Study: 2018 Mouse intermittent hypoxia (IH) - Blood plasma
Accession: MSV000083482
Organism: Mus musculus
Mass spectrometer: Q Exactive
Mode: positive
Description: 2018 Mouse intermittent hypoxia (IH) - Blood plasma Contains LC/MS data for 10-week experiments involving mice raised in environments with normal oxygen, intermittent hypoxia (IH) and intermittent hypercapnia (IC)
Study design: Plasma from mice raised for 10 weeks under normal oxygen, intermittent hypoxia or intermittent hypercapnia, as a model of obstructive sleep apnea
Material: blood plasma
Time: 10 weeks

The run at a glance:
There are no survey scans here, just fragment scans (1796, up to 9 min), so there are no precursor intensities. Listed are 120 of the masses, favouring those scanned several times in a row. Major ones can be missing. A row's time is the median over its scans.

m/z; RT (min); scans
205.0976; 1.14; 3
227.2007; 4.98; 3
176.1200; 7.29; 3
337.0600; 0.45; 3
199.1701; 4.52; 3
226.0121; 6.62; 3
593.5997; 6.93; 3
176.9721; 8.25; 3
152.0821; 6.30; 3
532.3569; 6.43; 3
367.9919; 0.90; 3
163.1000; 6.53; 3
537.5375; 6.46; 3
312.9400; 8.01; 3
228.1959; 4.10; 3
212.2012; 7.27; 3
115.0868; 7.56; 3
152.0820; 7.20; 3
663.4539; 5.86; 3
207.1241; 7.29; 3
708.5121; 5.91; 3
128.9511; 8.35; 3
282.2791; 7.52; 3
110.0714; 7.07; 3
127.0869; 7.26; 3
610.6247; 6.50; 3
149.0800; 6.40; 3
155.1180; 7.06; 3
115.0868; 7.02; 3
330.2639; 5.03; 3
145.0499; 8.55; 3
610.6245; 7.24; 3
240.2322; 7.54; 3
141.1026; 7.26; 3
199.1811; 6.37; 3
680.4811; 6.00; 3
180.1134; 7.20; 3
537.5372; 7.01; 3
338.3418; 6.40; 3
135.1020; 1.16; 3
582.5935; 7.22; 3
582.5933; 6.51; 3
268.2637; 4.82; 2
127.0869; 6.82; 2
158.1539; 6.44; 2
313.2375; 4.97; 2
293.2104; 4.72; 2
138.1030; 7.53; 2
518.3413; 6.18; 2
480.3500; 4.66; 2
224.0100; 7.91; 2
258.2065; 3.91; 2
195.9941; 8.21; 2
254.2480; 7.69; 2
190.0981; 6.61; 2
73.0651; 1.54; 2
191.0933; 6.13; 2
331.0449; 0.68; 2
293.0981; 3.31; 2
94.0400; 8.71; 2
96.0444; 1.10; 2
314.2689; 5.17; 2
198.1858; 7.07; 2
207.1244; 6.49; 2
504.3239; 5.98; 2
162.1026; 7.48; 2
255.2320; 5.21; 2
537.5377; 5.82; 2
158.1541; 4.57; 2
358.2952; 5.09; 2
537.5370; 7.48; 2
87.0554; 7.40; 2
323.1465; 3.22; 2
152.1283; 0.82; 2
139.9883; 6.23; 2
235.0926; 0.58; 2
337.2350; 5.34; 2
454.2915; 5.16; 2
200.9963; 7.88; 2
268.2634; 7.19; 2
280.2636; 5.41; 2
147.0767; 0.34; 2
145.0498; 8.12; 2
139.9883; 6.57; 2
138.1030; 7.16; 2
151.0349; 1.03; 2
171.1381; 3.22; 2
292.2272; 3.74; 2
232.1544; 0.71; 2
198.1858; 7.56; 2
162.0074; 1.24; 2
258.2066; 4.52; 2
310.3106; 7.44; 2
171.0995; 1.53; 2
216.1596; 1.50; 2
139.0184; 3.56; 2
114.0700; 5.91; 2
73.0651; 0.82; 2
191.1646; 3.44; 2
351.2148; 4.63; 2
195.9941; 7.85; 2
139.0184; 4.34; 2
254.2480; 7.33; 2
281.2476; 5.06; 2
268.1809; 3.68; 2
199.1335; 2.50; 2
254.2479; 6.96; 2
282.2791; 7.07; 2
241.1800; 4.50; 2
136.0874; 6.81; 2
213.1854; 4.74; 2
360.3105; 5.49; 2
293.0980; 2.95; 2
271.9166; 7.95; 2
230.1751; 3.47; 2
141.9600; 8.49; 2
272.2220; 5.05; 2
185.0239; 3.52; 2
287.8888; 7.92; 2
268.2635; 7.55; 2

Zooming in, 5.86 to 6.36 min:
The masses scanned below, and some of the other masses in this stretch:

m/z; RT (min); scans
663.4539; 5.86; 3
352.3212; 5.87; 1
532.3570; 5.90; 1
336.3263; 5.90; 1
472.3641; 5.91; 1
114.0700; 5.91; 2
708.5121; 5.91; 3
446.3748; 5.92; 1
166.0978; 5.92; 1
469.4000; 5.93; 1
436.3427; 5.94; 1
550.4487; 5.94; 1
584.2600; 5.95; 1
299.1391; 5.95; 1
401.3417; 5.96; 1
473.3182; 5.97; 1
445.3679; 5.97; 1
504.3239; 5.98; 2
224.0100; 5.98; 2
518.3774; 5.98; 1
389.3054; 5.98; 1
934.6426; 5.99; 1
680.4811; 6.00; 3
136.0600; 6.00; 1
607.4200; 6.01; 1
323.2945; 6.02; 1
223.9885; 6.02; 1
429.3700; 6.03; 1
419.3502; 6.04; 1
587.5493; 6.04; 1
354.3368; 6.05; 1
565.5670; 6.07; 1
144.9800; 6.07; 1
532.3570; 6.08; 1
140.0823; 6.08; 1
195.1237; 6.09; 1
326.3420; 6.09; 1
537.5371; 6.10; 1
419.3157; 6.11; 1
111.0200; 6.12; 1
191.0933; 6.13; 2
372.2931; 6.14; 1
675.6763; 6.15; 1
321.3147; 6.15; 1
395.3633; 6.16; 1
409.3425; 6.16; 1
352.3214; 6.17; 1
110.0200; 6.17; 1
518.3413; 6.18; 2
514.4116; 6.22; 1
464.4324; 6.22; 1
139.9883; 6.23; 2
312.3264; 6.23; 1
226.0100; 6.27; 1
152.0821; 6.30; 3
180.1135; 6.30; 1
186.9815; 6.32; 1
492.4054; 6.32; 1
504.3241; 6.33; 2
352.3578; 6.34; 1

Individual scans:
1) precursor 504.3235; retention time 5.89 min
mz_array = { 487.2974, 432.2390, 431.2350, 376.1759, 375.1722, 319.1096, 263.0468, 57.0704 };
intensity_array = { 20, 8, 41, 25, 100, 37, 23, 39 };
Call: [M+NH4]+ of C29H43O4P; best candidate, uncertain: CC(C)(C)c1cc2c(c(C(C)(C)C)c1)OP(=O)(O)Oc1c(cc(C(C)(C)C)cc1C(C)(C)C)C2.
Annotated peaks:
- 57.0704 C4H9+
- 263.0468 C13H12O4P+
- 319.1096 C17H20O4P+ loss of C12H27N
- 375.1722 C21H28O4P+ loss of C8H19N
- 431.2350 C25H36O4P+ loss of C4H11N
- 487.2974 C29H44O4P+ loss of NH3
Structure candidates for C29H43O4P [M+NH4]+, most likely first:
- CC(C)(C)c1cc2c(c(C(C)(C)C)c1)OP(=O)(O)Oc1c(cc(C(C)(C)C)cc1C(C)(C)C)C2: 60%
- not listed: 40%

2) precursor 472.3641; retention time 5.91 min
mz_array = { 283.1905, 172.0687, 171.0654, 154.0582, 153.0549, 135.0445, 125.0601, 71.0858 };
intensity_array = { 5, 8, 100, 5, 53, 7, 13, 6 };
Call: C26H50NO6+; most likely C26H46O6 as [M+NH4]+. No structure assigned.
Annotated peaks:
- 71.0858 C5H11+
- 125.0601 C7H9O2+
- 135.0445 C8H7O2+
- 153.0549 C8H9O3+
- 171.0654 C8H11O4+
- 283.1905 C16H27O4+ loss of C10H23NO2

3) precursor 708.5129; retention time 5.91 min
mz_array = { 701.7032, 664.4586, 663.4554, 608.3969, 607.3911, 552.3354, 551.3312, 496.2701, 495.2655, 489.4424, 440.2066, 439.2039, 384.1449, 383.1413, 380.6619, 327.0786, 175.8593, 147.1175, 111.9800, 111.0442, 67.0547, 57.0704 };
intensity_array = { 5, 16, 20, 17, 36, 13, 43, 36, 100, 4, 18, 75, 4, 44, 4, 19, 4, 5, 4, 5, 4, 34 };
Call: Neutral losses: C2H7N to 663.4554. Small ions: 147.1175 C11H15+, 57.0704 C4H9+. Formula: undetermined. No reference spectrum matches.

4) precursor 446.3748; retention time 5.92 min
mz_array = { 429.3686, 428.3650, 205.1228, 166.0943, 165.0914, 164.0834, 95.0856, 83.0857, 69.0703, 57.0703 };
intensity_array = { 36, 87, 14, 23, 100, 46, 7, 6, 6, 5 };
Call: Level 4: C27H47N3O2 | [M+H]+.
Annotated peaks:
- 57.0703 C4H9+
- 69.0703 C5H9+
- 83.0857 C6H11+
- 95.0856 C7H11+
- 164.0834 C10H12O2+•
- 165.0914 C10H13O2+
- 205.1228 C13H17O2+
- 428.3650 C27H46N3O+ loss of H2O

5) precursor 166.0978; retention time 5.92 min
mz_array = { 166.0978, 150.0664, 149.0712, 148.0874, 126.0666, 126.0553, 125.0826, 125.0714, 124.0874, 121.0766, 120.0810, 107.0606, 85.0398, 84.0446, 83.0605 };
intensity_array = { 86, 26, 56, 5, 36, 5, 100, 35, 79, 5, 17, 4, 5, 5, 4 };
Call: The ion is C8H12N3O+.
Annotated peaks:
- 83.0605 C4H7N2+ loss of C4H5NO
- 84.0446 C4H6NO+ loss of C4H6N2
- 85.0398 C3H5N2O+ loss of C5H7N
- 107.0606 C6H7N2+ loss of C2H5NO
- 121.0766 C7H9N2+ loss of CH3NO
- 124.0874 C6H10N3+ loss of C2H2O
- 125.0714 C6H9N2O+ loss of C2H3N
- 126.0666 C5H8N3O+ loss of C3H4
- 148.0874 C8H10N3+ loss of H2O
- 149.0712 C8H9N2O+ loss of NH3
- 150.0664 C7H8N3O+ loss of CH4
- 166.0978 precursor

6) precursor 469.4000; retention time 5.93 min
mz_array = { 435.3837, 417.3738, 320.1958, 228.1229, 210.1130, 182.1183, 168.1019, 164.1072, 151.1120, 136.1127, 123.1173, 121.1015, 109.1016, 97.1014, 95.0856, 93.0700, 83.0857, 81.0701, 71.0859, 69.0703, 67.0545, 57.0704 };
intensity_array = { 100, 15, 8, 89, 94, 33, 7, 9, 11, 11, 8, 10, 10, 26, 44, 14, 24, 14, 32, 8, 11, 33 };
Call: Small ions: 164.1072 C10H14NO+, 151.1120 C10H15O+, 136.1127 C9H14N+, 123.1173 C9H15+, 121.1015 C9H13+, 109.1016 C8H13+, 97.1014 C7H13+, 95.0856 C7H11+, 93.0700 C7H9+, 83.0857 C6H11+, 81.0701 C6H9+, 71.0859 C5H11+, 69.0703 C5H9+, 67.0545 C5H7+, 57.0704 C4H9+. Formula: undetermined. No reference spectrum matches.

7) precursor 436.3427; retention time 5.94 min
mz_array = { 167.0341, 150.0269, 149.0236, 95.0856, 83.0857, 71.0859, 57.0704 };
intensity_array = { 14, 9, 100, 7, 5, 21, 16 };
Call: C26H46NO4+; most likely C26H42O4 as [M+NH4]+. No structure assigned. Likely class: Benzene and substituted derivatives.
Annotated peaks:
- 57.0704 C4H9+
- 71.0859 C5H11+
- 83.0857 C6H11+
- 95.0856 C7H11+
- 149.0236 C8H5O3+
- 167.0341 C8H7O4+
Structure candidates for C26H42O4 [M+NH4]+, most likely first:
- Dinonyl phthalate, CCCCCCCCCOC(=O)c1ccccc1C(=O)OCCCCCCCCC: 11%
- Octyl decyl phthalate, CCCCCCCCCCOC(=O)c1ccccc1C(=O)OCCCCCCCC: 5%
- 1-O-heptyl 2-O-undecyl benzene-1,2-dicarboxylate, CCCCCCCCCCCOC(=O)c1ccccc1C(=O)OCCCCCCC: 4%
- bis(2-ethylheptyl) benzene-1,2-dicarboxylate, CCCCCC(CC)COC(=O)c1ccccc1C(=O)OCC(CC)CCCCC: 3%
- not listed: 77%

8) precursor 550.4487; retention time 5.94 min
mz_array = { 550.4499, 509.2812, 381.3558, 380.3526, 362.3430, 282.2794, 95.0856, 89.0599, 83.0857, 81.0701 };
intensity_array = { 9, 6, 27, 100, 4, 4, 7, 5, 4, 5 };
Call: Small ions: 95.0856 C7H11+. Ranked ion formulas (unconfirmed): C33H60NO5+ 0.12. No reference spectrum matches.

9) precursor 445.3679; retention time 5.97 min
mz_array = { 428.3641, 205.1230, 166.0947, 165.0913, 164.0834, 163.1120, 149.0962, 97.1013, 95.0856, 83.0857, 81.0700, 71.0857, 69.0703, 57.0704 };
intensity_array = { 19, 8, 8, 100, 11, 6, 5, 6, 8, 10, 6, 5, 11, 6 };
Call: The ion is C29H49O3+. Likely class: Prenol lipids.
Annotated peaks:
- 57.0704 C4H9+
- 69.0703 C5H9+
- 71.0857 C5H11+
- 81.0700 C6H9+
- 83.0857 C6H11+
- 95.0856 C7H11+
- 97.1013 C7H13+
- 149.0962 C10H13O+
- 163.1120 C11H15O+
- 164.0834 C10H12O2+•
- 165.0913 C10H13O2+
- 205.1230 C13H17O2+
- 428.3641 C29H48O2+•

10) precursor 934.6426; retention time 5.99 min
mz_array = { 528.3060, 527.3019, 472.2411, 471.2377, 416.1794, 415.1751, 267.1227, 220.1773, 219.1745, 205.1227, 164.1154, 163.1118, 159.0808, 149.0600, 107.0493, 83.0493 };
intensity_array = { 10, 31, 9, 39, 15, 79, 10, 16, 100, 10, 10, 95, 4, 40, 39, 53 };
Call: [M+NH4]+ of C56H84O10; best candidate, uncertain: CC(C)(C)c1cc(CCC(=O)OCC(CO)(COC(=O)CCc2cc(C(C)(C)C)c(O)c(C(C)(C)C)c2)COC(=O)CCc2cc(C(C)(C)C)c(O)c(C(C)(C)C)c2)cc(C(C)(C)C)c1O. Likely class: Benzene and substituted derivatives.
Annotated peaks:
- 83.0493 C5H7O+
- 107.0493 C7H7O+
- 149.0600 C9H9O2+
- 159.0808 C11H11O+
- 163.1118 C11H15O+
- 205.1227 C13H17O2+
- 219.1745 C15H23O+
- 267.1227 C14H19O5+
- 415.1751 C23H27O7+
- 471.2377 C27H35O7+
- 527.3019 C31H43O7+
Structure candidates for C56H84O10 [M+NH4]+, most likely first:
- CC(C)(C)c1cc(CCC(=O)OCC(CO)(COC(=O)CCc2cc(C(C)(C)C)c(O)c(C(C)(C)C)c2)COC(=O)CCc2cc(C(C)(C)C)c(O)c(C(C)(C)C)c2)cc(C(C)(C)C)c1O: 67%
- not listed: 33%

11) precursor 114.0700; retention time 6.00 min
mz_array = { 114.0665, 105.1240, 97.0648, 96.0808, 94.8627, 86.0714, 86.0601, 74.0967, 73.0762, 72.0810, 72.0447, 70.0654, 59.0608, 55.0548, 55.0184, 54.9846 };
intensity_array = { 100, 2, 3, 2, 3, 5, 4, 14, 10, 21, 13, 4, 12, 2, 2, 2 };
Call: Small ions: 55.0548 C4H7+, 55.0184 C3H3O+. Formula: undetermined. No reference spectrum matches.

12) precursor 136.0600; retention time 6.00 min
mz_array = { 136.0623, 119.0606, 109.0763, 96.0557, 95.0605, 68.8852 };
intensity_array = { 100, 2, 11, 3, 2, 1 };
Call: Formula: undetermined. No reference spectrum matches.

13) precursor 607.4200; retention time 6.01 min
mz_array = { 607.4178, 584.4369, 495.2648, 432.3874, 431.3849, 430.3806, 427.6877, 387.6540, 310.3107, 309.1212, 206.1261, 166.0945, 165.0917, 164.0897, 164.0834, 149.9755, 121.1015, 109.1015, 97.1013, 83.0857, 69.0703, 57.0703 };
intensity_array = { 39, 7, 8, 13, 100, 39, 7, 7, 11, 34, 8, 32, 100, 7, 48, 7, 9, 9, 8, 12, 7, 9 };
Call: C35H59O8+; most likely C35H58O8 as [M+H]+. No structure assigned. Likely class: Prenol lipids.
Annotated peaks:
- 57.0703 C4H9+
- 69.0703 C5H9+
- 83.0857 C6H11+
- 97.1013 C7H13+
- 109.1015 C8H13+
- 121.1015 C9H13+
- 164.0834 C10H12O2+•
- 165.0917 C10H13O2+
- 430.3806 C29H50O2+•
- 607.4178 precursor
Structure candidates for C35H58O8 [M+H]+, most likely first:
- Cc1c(C)c2c(c(C)c1OC1OC(C(=O)O)C(O)C(O)C1O)CCC(C)(CCCC(C)CCCC(C)CCCC(C)C)O2 (in silico): 19%
- not listed: 81%

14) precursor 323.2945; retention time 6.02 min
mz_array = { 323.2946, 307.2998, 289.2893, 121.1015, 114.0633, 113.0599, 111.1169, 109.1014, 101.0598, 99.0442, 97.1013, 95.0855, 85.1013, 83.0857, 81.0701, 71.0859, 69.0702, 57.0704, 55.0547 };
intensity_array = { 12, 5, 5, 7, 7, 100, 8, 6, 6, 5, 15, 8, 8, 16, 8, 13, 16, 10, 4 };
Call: The ion is C21H39O2+.
Annotated peaks:
- 55.0547 C4H7+
- 57.0704 C4H9+
- 69.0702 C5H9+
- 71.0859 C5H11+
- 81.0701 C6H9+
- 83.0857 C6H11+
- 85.1013 C6H13+
- 95.0855 C7H11+
- 97.1013 C7H13+
- 99.0442 C5H7O2+
- 101.0598 C5H9O2+
- 109.1014 C8H13+
- 111.1169 C8H15+
- 113.0599 C6H9O2+
- 121.1015 C9H13+
- 323.2946 precursor

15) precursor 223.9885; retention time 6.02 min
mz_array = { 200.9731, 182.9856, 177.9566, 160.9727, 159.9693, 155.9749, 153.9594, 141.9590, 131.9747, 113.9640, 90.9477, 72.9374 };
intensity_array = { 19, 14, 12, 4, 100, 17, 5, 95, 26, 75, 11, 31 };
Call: Likely inorganic or metal-containing ion.

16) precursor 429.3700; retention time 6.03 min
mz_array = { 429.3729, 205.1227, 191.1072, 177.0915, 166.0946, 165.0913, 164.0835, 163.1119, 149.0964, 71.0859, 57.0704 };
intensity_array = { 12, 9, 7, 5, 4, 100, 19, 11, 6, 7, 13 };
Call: Small ions: 165.0913 C10H13O2+, 163.1119 C11H15O+, 149.0964 C10H13O+, 71.0859 C5H11+, 57.0704 C4H9+. Ranked ion formulas (unconfirmed): C24H49N2O4+ 0.23. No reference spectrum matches.

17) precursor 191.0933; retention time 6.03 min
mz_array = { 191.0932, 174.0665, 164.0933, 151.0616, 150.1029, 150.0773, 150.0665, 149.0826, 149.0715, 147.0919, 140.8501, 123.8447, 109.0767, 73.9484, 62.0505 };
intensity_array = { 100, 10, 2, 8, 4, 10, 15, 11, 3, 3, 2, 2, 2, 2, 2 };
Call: Tentative composition C9H11N4O+.
Annotated peaks:
- 109.0767 C6H9N2+ loss of C3H2N2O
- 149.0715 C8H9N2O+ loss of CH2N2
- 149.0826 C7H9N4+ loss of C2H2O
- 150.0665 C7H8N3O+ loss of C2H3N
- 151.0616 C6H7N4O+ loss of C3H4
- 174.0665 C9H8N3O+ loss of NH3
- 191.0932 precursor

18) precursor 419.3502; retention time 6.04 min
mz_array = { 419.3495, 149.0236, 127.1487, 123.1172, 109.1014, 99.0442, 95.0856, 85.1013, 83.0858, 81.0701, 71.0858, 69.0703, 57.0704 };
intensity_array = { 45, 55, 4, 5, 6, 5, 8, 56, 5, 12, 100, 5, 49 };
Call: Small ions: 109.1014 C8H13+, 95.0856 C7H11+, 85.1013 C6H13+, 83.0858 C6H11+, 81.0701 C6H9+, 71.0858 C5H11+, 57.0704 C4H9+. Formula: undetermined. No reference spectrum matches.

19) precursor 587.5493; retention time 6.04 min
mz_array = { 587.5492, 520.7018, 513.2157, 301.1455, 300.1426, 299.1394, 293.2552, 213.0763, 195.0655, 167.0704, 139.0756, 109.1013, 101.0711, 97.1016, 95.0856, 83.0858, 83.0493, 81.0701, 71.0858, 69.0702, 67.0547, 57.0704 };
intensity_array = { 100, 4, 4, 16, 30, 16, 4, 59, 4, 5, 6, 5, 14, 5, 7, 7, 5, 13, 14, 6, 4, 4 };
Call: The ion is C36H72N2NaO2+. This ion alone may not settle the call.

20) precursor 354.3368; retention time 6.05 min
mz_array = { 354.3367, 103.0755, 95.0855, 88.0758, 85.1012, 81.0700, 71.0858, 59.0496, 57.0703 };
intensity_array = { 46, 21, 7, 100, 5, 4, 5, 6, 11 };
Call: The ion is C22H44NO2+.
Annotated peaks:
- 57.0703 C4H9+
- 59.0496 C3H7O+
- 71.0858 C5H11+
- 81.0700 C6H9+
- 85.1012 C6H13+
- 88.0758 C4H10NO+
- 95.0855 C7H11+
- 103.0755 C5H11O2+
- 354.3367 precursor
Structure candidates for C22H43NO2 [M+H]+, most likely first:
- 1-morpholin-4-yloctadecan-1-one, CCCCCCCCCCCCCCCCCC(=O)N1CCOCC1: 17%
- not listed: 83%

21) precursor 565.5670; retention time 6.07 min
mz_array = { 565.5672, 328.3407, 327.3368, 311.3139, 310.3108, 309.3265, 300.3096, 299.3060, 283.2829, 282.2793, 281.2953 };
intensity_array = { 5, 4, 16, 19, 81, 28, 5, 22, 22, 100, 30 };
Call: [M+H]+ of C36H72N2O2; probably N-[2-(hexadecanoylamino)ethyl]octadecanamide, CCCCCCCCCCCCCCCCCC(=O)NCCNC(=O)CCCCCCCCCCCCCCC or a near isomer. Likely class: Fatty Acyls.
Annotated peaks:
- 281.2953 C18H37N2+
- 282.2793 C18H36NO+
- 299.3060 C18H39N2O+
- 309.3265 C20H41N2+
- 310.3108 C20H40NO+
- 327.3368 C20H43N2O+
- 565.5672 precursor

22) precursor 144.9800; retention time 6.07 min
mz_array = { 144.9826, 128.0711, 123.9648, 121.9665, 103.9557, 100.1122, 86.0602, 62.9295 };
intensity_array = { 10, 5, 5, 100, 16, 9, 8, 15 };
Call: Formula: undetermined. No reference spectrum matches.

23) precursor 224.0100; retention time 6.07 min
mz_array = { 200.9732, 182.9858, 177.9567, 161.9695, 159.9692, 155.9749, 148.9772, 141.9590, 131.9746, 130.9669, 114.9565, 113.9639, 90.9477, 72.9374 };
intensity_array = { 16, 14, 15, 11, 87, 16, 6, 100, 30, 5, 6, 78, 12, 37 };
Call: Likely inorganic or metal-containing ion.

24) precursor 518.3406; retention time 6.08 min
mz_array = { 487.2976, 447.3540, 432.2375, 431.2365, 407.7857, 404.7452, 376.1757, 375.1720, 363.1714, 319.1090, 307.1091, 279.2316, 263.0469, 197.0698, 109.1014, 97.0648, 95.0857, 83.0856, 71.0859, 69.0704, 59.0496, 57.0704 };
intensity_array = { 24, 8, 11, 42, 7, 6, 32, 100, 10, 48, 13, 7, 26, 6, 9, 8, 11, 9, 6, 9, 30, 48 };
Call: Ranked ion formulas (unconfirmed): C30H49NO4P+ 0.56. If right, neutral C30H48NO4P, [M+H]+. Assuming C30H49NO4P+: peaks explained: 487.2976 C29H44O4P+, 431.2365 C25H36O4P+, 375.1720 C21H28O4P+, 363.1714 C20H28O4P+, 319.1090 C17H20O4P+, 307.1091 C16H20O4P+, 263.0469 C13H12O4P+, 109.1014 C8H13+, 97.0648 C6H9O+, 95.0857 C7H11+, 83.0856 C6H11+, 71.0859 C5H11+, 69.0704 C5H9+, 59.0496 C3H7O+, 57.0704 C4H9+. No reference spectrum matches.

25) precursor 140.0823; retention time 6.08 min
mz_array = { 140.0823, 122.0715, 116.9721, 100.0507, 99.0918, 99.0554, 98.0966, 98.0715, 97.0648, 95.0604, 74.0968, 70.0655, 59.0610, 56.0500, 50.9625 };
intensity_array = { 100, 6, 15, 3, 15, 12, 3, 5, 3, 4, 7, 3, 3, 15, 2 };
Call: Tentative composition C6H10N3O+.
Annotated peaks:
- 56.0500 C3H6N+ loss of C3H4N2O
- 59.0610 C2H7N2+ loss of C4H3NO
- 70.0655 C4H8N+ loss of C2H2N2O
- 95.0604 C5H7N2+ loss of CH3NO
- 98.0715 C4H8N3+ loss of C2H2O
- 99.0554 C4H7N2O+ loss of C2H3N
- 100.0507 C3H6N3O+ loss of C3H4
- 122.0715 C6H8N3+ loss of H2O
- 140.0823 precursor

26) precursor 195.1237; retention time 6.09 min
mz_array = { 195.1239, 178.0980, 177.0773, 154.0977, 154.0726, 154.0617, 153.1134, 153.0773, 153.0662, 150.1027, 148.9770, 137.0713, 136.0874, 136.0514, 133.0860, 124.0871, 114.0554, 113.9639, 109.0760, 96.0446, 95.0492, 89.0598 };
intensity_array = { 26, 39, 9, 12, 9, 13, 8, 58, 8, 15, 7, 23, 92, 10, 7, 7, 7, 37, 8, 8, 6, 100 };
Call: Tentative composition C9H15N4O+. This spectrum alone may not be enough to confirm it.
Annotated peaks:
- 95.0492 C6H7O+ loss of C3H8N4
- 96.0446 C5H6NO+ loss of C4H9N3
- 109.0760 C6H9N2+ loss of C3H6N2O
- 124.0871 C6H10N3+ loss of C3H5NO
- 136.0514 C6H6N3O+ loss of C3H9N
- 136.0874 C7H10N3+ loss of C2H5NO
- 137.0713 C7H9N2O+ loss of C2H6N2
- 150.1027 C8H12N3+ loss of CH3NO
- 153.0773 C6H9N4O+ loss of C3H6
- 153.1134 C7H13N4+ loss of C2H2O
- 154.0977 C7H12N3O+ loss of C2H3N
- 178.0980 C9H12N3O+ loss of NH3
- 195.1239 precursor
Structure candidates for C9H14N4O [M+H]+, most likely first:
- N#CCCN(CCC#N)CCC(N)=O (in silico): 10%
- not listed: 90%

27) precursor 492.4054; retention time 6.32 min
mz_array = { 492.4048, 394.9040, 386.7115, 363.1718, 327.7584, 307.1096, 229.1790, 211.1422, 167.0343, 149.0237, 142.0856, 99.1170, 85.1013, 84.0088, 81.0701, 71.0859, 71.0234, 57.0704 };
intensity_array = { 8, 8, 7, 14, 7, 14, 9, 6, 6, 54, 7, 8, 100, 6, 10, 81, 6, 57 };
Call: C30H54NO4+; most likely C30H50O4 as [M+NH4]+. No structure assigned. Likely class: Benzene and substituted derivatives.
Annotated peaks:
- 57.0704 C4H9+
- 71.0859 C5H11+
- 81.0701 C6H9+
- 85.1013 C6H13+
- 99.1170 C7H15+
- 149.0237 C8H5O3+
- 167.0343 C8H7O4+
- 492.4048 precursor
Structure candidates for C30H50O4 [M+NH4]+, most likely first:
- Diundecyl phthalate, CCCCCCCCCCCOC(=O)c1ccccc1C(=O)OCCCCCCCCCCC: 15%
- bis(9-methyldecyl) benzene-1,2-dicarboxylate, CC(C)CCCCCCCCOC(=O)c1ccccc1C(=O)OCCCCCCCCC(C)C: 11%
- 1-O-decyl 2-O-dodecyl benzene-1,2-dicarboxylate, CCCCCCCCCCCCOC(=O)c1ccccc1C(=O)OCCCCCCCCCC: 4%
- not listed: 70%

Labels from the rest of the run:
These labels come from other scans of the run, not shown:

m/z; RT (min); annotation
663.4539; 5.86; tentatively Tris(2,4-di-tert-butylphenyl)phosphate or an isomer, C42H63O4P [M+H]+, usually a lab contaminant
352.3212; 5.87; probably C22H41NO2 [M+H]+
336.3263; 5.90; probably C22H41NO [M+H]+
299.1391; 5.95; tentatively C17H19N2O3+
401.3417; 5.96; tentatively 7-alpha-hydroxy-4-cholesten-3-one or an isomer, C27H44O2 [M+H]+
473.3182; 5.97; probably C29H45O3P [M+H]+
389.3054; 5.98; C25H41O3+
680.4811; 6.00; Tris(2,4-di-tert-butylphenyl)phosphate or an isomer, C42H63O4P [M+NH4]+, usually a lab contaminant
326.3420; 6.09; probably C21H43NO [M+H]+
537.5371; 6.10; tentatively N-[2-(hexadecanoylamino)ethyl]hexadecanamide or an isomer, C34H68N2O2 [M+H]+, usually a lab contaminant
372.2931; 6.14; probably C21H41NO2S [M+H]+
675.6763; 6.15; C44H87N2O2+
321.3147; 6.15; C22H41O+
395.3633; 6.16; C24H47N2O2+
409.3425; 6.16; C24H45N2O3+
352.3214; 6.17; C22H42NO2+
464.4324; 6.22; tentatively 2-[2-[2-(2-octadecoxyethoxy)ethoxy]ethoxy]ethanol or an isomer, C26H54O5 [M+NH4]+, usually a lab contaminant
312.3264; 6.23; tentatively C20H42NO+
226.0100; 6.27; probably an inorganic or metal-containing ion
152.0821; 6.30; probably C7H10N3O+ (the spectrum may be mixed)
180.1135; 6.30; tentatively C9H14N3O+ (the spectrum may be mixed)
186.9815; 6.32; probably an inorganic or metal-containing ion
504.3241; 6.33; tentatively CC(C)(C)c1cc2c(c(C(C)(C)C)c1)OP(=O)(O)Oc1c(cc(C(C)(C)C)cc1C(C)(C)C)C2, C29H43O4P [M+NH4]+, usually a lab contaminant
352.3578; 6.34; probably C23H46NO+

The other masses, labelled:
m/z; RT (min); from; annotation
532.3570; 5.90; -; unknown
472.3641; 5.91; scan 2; probably C26H46O6 [M+NH4]+
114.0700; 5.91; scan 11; unknown
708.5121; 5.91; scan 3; unknown
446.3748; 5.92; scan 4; probably C27H47N3O2 [M+H]+
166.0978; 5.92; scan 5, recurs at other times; C8H12N3O+ (perhaps background, or a peak's tail)
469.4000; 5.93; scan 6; unknown
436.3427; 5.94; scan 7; probably C26H42O4 [M+NH4]+
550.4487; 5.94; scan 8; unknown
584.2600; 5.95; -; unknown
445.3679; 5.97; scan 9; C29H49O3+
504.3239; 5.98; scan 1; tentatively CC(C)(C)c1cc2c(c(C(C)(C)C)c1)OP(=O)(O)Oc1c(cc(C(C)(C)C)cc1C(C)(C)C)C2, C29H43O4P [M+NH4]+, usually a lab contaminant
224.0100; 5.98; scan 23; probably an inorganic or metal-containing ion
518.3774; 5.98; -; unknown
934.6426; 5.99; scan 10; tentatively CC(C)(C)c1cc(CCC(=O)OCC(CO)(COC(=O)CCc2cc(C(C)(C)C)c(O)c(C(C)(C)C)c2)COC(=O)CCc2cc(C(C)(C)C)c(O)c(C(C)(C)C)c2)cc(C(C)(C)C)c1O, C56H84O10 [M+NH4]+, usually a lab contaminant
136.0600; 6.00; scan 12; unknown
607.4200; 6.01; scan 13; probably C35H58O8 [M+H]+
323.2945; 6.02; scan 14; C21H39O2+
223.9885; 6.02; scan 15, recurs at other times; probably an inorganic or metal-containing ion (perhaps background, or a peak's tail)
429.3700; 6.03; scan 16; unknown
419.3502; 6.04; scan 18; unknown
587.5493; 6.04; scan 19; probably C36H72N2NaO2+
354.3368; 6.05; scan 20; C22H44NO2+
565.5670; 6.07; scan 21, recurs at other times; likely N-[2-(hexadecanoylamino)ethyl]octadecanamide or an isomer, C36H72N2O2 [M+H]+, usually a lab contaminant (perhaps background, or a peak's tail)
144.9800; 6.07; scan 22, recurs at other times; unknown (perhaps background, or a peak's tail)
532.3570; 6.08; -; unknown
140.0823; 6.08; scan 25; tentatively C6H10N3O+
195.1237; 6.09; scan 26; tentatively C9H15N4O+
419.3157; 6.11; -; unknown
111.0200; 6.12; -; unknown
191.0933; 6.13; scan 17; tentatively C9H11N4O+
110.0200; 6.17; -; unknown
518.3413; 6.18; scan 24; unknown
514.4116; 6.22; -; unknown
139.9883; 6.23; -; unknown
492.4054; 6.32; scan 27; probably C30H50O4 [M+NH4]+